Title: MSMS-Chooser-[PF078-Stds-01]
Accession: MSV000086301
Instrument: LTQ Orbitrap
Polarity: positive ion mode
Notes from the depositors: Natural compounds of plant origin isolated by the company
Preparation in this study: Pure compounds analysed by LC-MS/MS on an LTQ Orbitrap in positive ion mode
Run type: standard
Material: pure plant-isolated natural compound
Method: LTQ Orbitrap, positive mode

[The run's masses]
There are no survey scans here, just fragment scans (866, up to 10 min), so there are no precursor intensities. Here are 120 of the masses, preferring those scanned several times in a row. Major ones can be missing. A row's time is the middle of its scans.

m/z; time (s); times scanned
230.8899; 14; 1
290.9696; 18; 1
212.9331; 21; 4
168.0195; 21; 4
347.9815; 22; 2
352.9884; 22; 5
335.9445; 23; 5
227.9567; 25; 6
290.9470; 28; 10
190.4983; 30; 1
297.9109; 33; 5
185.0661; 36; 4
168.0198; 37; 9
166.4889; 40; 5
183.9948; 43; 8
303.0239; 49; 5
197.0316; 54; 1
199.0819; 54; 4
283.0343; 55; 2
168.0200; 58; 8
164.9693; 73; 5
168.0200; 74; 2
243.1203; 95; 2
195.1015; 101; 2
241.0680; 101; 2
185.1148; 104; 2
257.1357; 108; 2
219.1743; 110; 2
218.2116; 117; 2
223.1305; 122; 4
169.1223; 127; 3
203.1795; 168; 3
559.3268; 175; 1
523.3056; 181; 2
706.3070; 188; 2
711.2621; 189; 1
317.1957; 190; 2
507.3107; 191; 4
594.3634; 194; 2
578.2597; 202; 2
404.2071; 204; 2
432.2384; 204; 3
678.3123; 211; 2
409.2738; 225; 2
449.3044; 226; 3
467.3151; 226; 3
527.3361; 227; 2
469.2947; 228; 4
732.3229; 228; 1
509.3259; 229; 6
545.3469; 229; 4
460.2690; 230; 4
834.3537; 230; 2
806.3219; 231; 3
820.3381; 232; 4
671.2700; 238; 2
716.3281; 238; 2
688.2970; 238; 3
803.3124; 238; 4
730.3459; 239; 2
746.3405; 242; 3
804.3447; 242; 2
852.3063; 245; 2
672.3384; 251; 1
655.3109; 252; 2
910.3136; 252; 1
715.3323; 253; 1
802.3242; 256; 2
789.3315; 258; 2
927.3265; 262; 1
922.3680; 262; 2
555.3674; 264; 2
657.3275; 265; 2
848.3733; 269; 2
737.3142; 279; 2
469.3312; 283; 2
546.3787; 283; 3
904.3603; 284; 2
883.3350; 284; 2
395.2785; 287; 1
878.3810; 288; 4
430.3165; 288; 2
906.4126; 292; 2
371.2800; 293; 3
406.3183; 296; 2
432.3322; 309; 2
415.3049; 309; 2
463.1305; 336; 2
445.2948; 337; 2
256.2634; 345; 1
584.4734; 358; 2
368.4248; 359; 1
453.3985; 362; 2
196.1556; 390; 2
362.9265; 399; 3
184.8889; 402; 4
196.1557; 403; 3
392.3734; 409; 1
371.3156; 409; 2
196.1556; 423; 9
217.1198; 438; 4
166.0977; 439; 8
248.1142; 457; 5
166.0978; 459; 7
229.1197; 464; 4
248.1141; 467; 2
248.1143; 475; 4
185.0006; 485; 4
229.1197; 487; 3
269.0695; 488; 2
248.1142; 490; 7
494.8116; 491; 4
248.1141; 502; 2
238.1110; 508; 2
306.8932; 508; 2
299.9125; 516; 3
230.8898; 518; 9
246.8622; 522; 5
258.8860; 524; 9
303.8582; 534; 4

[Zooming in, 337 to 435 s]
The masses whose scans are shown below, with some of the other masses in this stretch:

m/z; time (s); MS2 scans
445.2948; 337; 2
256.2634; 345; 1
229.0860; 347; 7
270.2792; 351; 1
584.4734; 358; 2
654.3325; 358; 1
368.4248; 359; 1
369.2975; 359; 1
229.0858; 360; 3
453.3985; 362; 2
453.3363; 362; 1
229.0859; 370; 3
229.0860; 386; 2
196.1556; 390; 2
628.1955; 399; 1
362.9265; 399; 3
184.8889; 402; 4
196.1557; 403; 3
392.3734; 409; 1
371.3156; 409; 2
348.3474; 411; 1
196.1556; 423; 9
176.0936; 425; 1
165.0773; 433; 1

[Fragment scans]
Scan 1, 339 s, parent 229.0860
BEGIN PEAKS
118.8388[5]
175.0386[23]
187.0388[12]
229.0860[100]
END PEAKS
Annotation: Composition C14H13O3+; not identified further. Likely class: Coumarins and derivatives.
Peaks:
  175.0386 C10H7O3+
  187.0388 C11H7O3+
  229.0860 precursor
Structure candidates for C14H14O4 [M+H-H2O]+, most likely first:
  0.14 CC1(C)Oc2ccc3ccc(=O)oc3c2CC1O
  0.03 Aegelinol, CC1(C)Oc2cc3oc(=O)ccc3cc2CC1O
  0.03 CC1(C)Oc2c(ccc3oc(=O)ccc23)CC1O
  0.80 not listed

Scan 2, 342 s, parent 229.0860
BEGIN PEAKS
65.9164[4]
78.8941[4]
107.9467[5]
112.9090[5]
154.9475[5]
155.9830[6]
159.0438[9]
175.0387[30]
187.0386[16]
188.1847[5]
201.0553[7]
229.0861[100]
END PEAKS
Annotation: Composition C14H13O3+; not identified further. Likely class: Coumarins and derivatives.
Peaks:
  159.0438 C10H7O2+
  175.0387 C10H7O3+
  187.0386 C11H7O3+
  201.0553 C12H9O3+
  229.0861 precursor
Structure candidates for C14H14O4 [M+H-H2O]+, most likely first:
  0.14 CC1(C)Oc2ccc3ccc(=O)oc3c2CC1O
  0.07 CC1(C)OC1Cc1c(O)ccc2ccc(=O)oc12
  0.79 not listed

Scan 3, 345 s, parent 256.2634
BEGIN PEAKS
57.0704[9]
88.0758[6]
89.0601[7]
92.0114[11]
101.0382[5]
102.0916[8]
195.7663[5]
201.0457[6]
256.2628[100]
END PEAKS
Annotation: Ion C16H34NO+, likely [M+H]+ of C16H33NO; structure open.

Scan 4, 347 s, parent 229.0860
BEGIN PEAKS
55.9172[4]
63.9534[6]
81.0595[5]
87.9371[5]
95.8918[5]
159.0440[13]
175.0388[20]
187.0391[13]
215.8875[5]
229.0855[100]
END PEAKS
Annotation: Composition C14H13O3+; not identified further. Likely class: Coumarins and derivatives.
Peaks:
  159.0440 C10H7O2+
  175.0388 C10H7O3+
  187.0391 C11H7O3+
  229.0855 precursor
Structure candidates, most likely first:
  0.20 CC1(C)Oc2ccc3ccc(=O)oc3c2CC1O as [M+H-H2O]+
  0.03 7-hydroxy-8-(2-hydroxy-2-propan-2-yloxyethyl)chromen-2-one, CC(C)OC(O)Cc1c(O)ccc2ccc(=O)oc12 as [M+H-2H2O]+
  0.77 not listed

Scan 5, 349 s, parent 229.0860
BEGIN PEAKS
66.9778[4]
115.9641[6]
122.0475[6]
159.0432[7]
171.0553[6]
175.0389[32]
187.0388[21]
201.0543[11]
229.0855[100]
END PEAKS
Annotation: Composition C14H13O3+; not identified further. Likely class: Coumarins and derivatives.
Peaks:
  159.0432 C10H7O2+
  175.0389 C10H7O3+
  187.0388 C11H7O3+
  201.0543 C12H9O3+
  229.0855 precursor
Structure candidates, most likely first:
  0.10 CC1(C)Oc2ccc3ccc(=O)oc3c2CC1O as [M+H-H2O]+
  0.05 Seselin, CC1(C)C=Cc2c(ccc3ccc(=O)oc23)O1 as [M+H]+
  0.04 angenomalin, C=C(C)C1Cc2c(ccc3ccc(=O)oc23)O1 as [M+H]+
  0.81 not listed

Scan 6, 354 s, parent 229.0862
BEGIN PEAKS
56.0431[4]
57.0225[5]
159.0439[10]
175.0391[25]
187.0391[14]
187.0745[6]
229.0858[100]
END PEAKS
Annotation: Composition C14H13O3+; not identified further. Likely class: Coumarins and derivatives.
Peaks:
  159.0439 C10H7O2+
  175.0391 C10H7O3+
  187.0391 C11H7O3+
  187.0745 C12H11O2+
  229.0858 precursor
Structure candidates, most likely first:
  0.10 CC1(C)Oc2ccc3ccc(=O)oc3c2CC1O as [M+H-H2O]+
  0.05 Seselin, CC1(C)C=Cc2c(ccc3ccc(=O)oc23)O1 as [M+H]+
  0.04 angenomalin, C=C(C)C1Cc2c(ccc3ccc(=O)oc23)O1 as [M+H]+
  0.81 not listed

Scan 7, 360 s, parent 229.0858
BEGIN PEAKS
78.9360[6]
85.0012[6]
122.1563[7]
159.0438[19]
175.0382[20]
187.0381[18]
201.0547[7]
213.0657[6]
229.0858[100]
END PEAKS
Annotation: Composition C14H13O3+; not identified further. Likely class: Coumarins and derivatives.
Peaks:
  159.0438 C10H7O2+
  175.0382 C10H7O3+
  187.0381 C11H7O3+
  201.0547 C12H9O3+
  229.0858 precursor
Structure candidates, most likely first:
  0.10 CC1(C)Oc2ccc3ccc(=O)oc3c2CC1O as [M+H-H2O]+
  0.05 Seselin, CC1(C)C=Cc2c(ccc3ccc(=O)oc23)O1 as [M+H]+
  0.04 angenomalin, C=C(C)C1Cc2c(ccc3ccc(=O)oc23)O1 as [M+H]+
  0.81 not listed

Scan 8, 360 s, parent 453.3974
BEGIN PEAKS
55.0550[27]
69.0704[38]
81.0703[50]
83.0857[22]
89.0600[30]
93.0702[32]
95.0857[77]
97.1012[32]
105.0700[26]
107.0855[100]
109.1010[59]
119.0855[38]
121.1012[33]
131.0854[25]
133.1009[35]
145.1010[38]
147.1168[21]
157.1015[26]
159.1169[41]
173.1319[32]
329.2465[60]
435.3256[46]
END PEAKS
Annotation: Small ions: 173.1319 C13H17+, 159.1169 C12H15+, 157.1015 C12H13+, 147.1168 C11H15+, 145.1010 C11H13+, 133.1009 C10H13+, 131.0854 C10H11+, 121.1012 C9H13+, 119.0855 C9H11+, 109.1010 C8H13+, 107.0855 C8H11+, 105.0700 C8H9+, 97.1012 C7H13+, 95.0857 C7H11+, 93.0702 C7H9+, 89.0600 C4H9O2+, 83.0857 C6H11+, 81.0703 C6H9+, 69.0704 C5H9+, 55.0550 C4H7+. Often a marker: 89.0600 (polyethylene glycol unit); isomers are possible. No formula scored well. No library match.

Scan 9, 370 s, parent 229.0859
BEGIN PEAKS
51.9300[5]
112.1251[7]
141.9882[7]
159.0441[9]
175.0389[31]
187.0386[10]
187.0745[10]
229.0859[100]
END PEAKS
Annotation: Composition C14H13O3+; not identified further. Likely class: Coumarins and derivatives.
Peaks:
  159.0441 C10H7O2+
  175.0389 C10H7O3+
  187.0386 C11H7O3+
  187.0745 C12H11O2+
  229.0859 precursor
Structure candidates, most likely first:
  0.10 CC1(C)Oc2ccc3ccc(=O)oc3c2CC1O as [M+H-H2O]+
  0.05 Seselin, CC1(C)C=Cc2c(ccc3ccc(=O)oc23)O1 as [M+H]+
  0.04 angenomalin, C=C(C)C1Cc2c(ccc3ccc(=O)oc23)O1 as [M+H]+
  0.81 not listed

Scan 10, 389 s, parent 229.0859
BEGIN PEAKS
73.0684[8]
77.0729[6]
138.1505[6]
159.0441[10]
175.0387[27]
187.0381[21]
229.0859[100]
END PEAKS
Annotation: Composition C14H13O3+; not identified further. Likely class: Coumarins and derivatives.
Peaks:
  159.0441 C10H7O2+
  175.0387 C10H7O3+
  187.0381 C11H7O3+
  229.0859 precursor
Structure candidates, most likely first:
  0.10 CC1(C)Oc2ccc3ccc(=O)oc3c2CC1O as [M+H-H2O]+
  0.05 Seselin, CC1(C)C=Cc2c(ccc3ccc(=O)oc23)O1 as [M+H]+
  0.04 angenomalin, C=C(C)C1Cc2c(ccc3ccc(=O)oc23)O1 as [M+H]+
  0.81 not listed

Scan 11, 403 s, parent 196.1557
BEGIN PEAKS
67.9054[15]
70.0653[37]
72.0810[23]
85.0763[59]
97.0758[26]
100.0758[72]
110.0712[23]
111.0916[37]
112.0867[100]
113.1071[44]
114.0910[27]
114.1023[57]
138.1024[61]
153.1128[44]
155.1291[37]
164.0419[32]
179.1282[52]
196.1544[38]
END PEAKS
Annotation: Composition C9H18N5+; not identified further.
Peaks:
  70.0653 C4H8N+
  72.0810 C4H10N+
  85.0763 C4H9N2+
  97.0758 C5H9N2+
  110.0712 C5H8N3+
  111.0916 C6H11N2+
  112.0867 C5H10N3+
  113.1071 C6H13N2+
  114.1023 C5H12N3+
  138.1024 C7H12N3+
  153.1128 C7H13N4+
  155.1291 C7H15N4+
  179.1282 C9H15N4+
  196.1544 precursor

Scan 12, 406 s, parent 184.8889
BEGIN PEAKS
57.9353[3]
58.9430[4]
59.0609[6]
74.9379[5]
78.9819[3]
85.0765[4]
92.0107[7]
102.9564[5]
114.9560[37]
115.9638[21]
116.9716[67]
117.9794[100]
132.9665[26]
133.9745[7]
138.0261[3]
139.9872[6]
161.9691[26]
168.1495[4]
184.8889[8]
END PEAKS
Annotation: Reads as inorganic or metal-containing ion.

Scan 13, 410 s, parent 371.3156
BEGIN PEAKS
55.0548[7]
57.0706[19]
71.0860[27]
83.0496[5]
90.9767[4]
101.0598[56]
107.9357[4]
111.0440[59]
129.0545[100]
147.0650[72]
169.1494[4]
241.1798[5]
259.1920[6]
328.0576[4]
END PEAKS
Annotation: [M+H]+, C22H42O4, CCCCC(CC)COC(=O)CCCCC(=O)OCC(CC)CCCC, Di(2-ethylhexyl) adipate [level 2].
Peaks:
  55.0548 C4H7+
  57.0706 C4H9+ (*CCCC)
  71.0860 C5H11+
  83.0496 C5H7O+
  101.0598 C5H9O2+
  111.0440 C6H7O2+
  129.0545 C6H9O3+
  147.0650 C6H11O4+
  241.1798 C14H25O3+ (*C(=O)CCCCC(=O)OCC(CC)CCCC)
  259.1920 C14H27O4+ (*OC(=O)CCCCC(=O)OCC(CC)CCCC)

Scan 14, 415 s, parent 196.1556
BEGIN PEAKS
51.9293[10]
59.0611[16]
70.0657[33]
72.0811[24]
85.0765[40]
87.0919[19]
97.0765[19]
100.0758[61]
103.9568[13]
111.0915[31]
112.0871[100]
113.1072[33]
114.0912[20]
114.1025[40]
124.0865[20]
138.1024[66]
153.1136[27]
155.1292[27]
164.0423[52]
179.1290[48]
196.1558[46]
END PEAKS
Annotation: Composition C9H18N5+; not identified further.
Peaks:
  59.0611 C2H7N2+
  70.0657 C4H8N+
  72.0811 C4H10N+
  85.0765 C4H9N2+
  87.0919 C4H11N2+
  97.0765 C5H9N2+
  111.0915 C6H11N2+
  112.0871 C5H10N3+
  113.1072 C6H13N2+
  114.1025 C5H12N3+
  124.0865 C6H10N3+
  138.1024 C7H12N3+
  153.1136 C7H13N4+
  155.1292 C7H15N4+
  179.1290 C9H15N4+
  196.1558 precursor

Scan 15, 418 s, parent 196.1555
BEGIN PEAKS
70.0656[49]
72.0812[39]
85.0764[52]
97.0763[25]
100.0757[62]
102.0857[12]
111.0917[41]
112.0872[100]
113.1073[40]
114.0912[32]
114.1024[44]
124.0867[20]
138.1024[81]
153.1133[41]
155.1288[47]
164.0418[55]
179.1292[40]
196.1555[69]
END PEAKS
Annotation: Composition C9H18N5+; not identified further.
Peaks:
  70.0656 C4H8N+
  72.0812 C4H10N+
  85.0764 C4H9N2+
  97.0763 C5H9N2+
  111.0917 C6H11N2+
  112.0872 C5H10N3+
  113.1073 C6H13N2+
  114.1024 C5H12N3+
  124.0867 C6H10N3+
  138.1024 C7H12N3+
  153.1133 C7H13N4+
  155.1288 C7H15N4+
  179.1292 C9H15N4+
  196.1555 precursor

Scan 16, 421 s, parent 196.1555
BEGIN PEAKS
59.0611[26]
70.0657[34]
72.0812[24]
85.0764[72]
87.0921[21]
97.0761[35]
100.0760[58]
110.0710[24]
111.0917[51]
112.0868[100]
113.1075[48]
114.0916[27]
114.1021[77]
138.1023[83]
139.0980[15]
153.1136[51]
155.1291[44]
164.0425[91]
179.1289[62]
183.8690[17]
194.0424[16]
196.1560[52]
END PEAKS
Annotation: Composition C9H18N5+; not identified further.
Peaks:
  59.0611 C2H7N2+
  70.0657 C4H8N+
  72.0812 C4H10N+
  85.0764 C4H9N2+
  87.0921 C4H11N2+
  97.0761 C5H9N2+
  110.0710 C5H8N3+
  111.0917 C6H11N2+
  112.0868 C5H10N3+
  113.1075 C6H13N2+
  114.1021 C5H12N3+
  138.1023 C7H12N3+
  139.0980 C6H11N4+
  153.1136 C7H13N4+
  155.1291 C7H15N4+
  179.1289 C9H15N4+
  196.1560 precursor

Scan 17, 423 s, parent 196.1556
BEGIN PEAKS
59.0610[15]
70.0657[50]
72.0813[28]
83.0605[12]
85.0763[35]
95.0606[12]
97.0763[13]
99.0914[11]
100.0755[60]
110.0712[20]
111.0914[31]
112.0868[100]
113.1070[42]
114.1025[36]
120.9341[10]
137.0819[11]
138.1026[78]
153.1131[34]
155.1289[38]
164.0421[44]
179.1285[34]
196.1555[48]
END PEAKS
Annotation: Composition C9H18N5+; not identified further.
Peaks:
  59.0610 C2H7N2+
  70.0657 C4H8N+
  72.0813 C4H10N+
  83.0605 C4H7N2+
  85.0763 C4H9N2+
  95.0606 C5H7N2+
  97.0763 C5H9N2+
  99.0914 C5H11N2+
  110.0712 C5H8N3+
  111.0914 C6H11N2+
  112.0868 C5H10N3+
  113.1070 C6H13N2+
  114.1025 C5H12N3+
  137.0819 C6H9N4+
  138.1026 C7H12N3+
  153.1131 C7H13N4+
  155.1289 C7H15N4+
  179.1285 C9H15N4+
  196.1555 precursor

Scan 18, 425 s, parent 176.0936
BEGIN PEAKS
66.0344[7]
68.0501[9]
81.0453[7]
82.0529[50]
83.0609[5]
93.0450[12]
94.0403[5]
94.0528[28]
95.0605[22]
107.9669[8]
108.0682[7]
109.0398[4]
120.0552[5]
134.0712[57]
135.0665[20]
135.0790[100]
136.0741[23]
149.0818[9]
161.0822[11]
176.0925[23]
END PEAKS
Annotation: Composition C8H10N5+; not identified further.
Peaks:
  66.0344 C4H4N+
  68.0501 C4H6N+
  81.0453 C4H5N2+
  83.0609 C4H7N2+
  93.0450 C5H5N2+
  94.0403 C4H4N3+
  94.0528 C5H6N2+•
  95.0605 C5H7N2+
  120.0552 C6H6N3+
  134.0712 C7H8N3+
  135.0665 C6H7N4+
  135.0790 C7H9N3+•
  136.0741 C6H8N4+•
  149.0818 C7H9N4+
  176.0925 precursor

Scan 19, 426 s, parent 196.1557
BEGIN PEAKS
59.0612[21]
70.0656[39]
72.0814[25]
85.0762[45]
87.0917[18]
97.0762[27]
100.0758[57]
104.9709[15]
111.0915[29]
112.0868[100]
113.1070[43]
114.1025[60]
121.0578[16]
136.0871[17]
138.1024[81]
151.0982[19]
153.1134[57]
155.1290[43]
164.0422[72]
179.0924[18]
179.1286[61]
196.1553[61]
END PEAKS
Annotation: Composition C9H18N5+; not identified further.
Peaks:
  59.0612 C2H7N2+
  70.0656 C4H8N+
  72.0814 C4H10N+
  85.0762 C4H9N2+
  87.0917 C4H11N2+
  97.0762 C5H9N2+
  111.0915 C6H11N2+
  112.0868 C5H10N3+
  113.1070 C6H13N2+
  114.1025 C5H12N3+
  136.0871 C7H10N3+
  138.1024 C7H12N3+
  151.0982 C7H11N4+
  153.1134 C7H13N4+
  155.1290 C7H15N4+
  179.1286 C9H15N4+
  196.1553 precursor

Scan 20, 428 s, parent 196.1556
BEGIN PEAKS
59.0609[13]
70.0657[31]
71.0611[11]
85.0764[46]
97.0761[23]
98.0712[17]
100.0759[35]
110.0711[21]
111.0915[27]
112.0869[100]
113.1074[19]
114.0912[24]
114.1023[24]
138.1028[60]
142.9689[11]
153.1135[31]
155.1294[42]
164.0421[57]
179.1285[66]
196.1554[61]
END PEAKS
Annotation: Composition C9H18N5+; not identified further.
Peaks:
  59.0609 C2H7N2+
  70.0657 C4H8N+
  71.0611 C3H7N2+
  85.0764 C4H9N2+
  97.0761 C5H9N2+
  98.0712 C4H8N3+
  110.0711 C5H8N3+
  111.0915 C6H11N2+
  112.0869 C5H10N3+
  113.1074 C6H13N2+
  114.1023 C5H12N3+
  138.1028 C7H12N3+
  153.1135 C7H13N4+
  155.1294 C7H15N4+
  179.1285 C9H15N4+
  196.1554 precursor

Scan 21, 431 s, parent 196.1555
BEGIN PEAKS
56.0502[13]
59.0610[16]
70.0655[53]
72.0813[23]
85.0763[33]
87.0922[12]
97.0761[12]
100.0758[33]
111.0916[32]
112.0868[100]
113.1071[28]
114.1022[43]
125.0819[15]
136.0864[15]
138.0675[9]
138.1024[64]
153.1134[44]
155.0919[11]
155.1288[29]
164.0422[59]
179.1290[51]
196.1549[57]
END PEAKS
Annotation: Composition C9H18N5+; not identified further.
Peaks:
  56.0502 C3H6N+
  59.0610 C2H7N2+
  70.0655 C4H8N+
  72.0813 C4H10N+
  85.0763 C4H9N2+
  87.0922 C4H11N2+
  97.0761 C5H9N2+
  111.0916 C6H11N2+
  112.0868 C5H10N3+
  113.1071 C6H13N2+
  114.1022 C5H12N3+
  125.0819 C5H9N4+
  136.0864 C7H10N3+
  138.1024 C7H12N3+
  153.1134 C7H13N4+
  155.1288 C7H15N4+
  179.1290 C9H15N4+
  196.1549 precursor

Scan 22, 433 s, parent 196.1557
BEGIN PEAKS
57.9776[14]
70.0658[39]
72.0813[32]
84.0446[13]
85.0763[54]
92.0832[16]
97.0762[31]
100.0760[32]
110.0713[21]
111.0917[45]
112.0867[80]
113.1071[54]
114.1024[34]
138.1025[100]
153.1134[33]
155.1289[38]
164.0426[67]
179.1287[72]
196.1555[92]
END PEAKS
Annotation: Composition C9H18N5+; not identified further.
Peaks:
  70.0658 C4H8N+
  72.0813 C4H10N+
  85.0763 C4H9N2+
  97.0762 C5H9N2+
  110.0713 C5H8N3+
  111.0917 C6H11N2+
  112.0867 C5H10N3+
  113.1071 C6H13N2+
  114.1024 C5H12N3+
  138.1025 C7H12N3+
  153.1134 C7H13N4+
  155.1289 C7H15N4+
  179.1287 C9H15N4+
  196.1555 precursor

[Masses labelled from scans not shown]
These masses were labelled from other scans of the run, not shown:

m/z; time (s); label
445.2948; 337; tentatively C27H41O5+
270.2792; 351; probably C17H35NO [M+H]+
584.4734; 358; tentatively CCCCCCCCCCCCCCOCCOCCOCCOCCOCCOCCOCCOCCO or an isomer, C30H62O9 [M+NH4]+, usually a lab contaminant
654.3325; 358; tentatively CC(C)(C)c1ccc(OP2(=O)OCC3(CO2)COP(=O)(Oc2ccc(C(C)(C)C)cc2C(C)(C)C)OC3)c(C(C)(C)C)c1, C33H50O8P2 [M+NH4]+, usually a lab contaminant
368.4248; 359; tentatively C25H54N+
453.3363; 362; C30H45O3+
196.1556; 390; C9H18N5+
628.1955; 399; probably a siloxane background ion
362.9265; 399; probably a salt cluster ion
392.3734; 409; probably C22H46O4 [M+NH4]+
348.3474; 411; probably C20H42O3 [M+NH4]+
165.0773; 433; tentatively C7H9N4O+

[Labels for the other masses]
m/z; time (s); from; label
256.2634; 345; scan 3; probably C16H33NO [M+H]+
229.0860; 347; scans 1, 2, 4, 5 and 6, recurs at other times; C14H13O3+ (perhaps background, or a peak's tail)
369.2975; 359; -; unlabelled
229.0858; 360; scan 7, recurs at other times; C14H13O3+ (perhaps background, or a peak's tail)
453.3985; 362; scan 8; unlabelled
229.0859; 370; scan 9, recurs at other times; C14H13O3+ (perhaps background, or a peak's tail)
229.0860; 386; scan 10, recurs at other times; C14H13O3+ (perhaps background, or a peak's tail)
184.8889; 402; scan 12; probably an inorganic or metal-containing ion
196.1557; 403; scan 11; C9H18N5+
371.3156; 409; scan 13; putatively Di(2-ethylhexyl) adipate, C22H42O4 [M+H]+, usually a lab contaminant
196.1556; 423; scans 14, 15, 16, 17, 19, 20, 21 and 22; C9H18N5+
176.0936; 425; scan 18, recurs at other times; C8H10N5+ (perhaps background, or a peak's tail)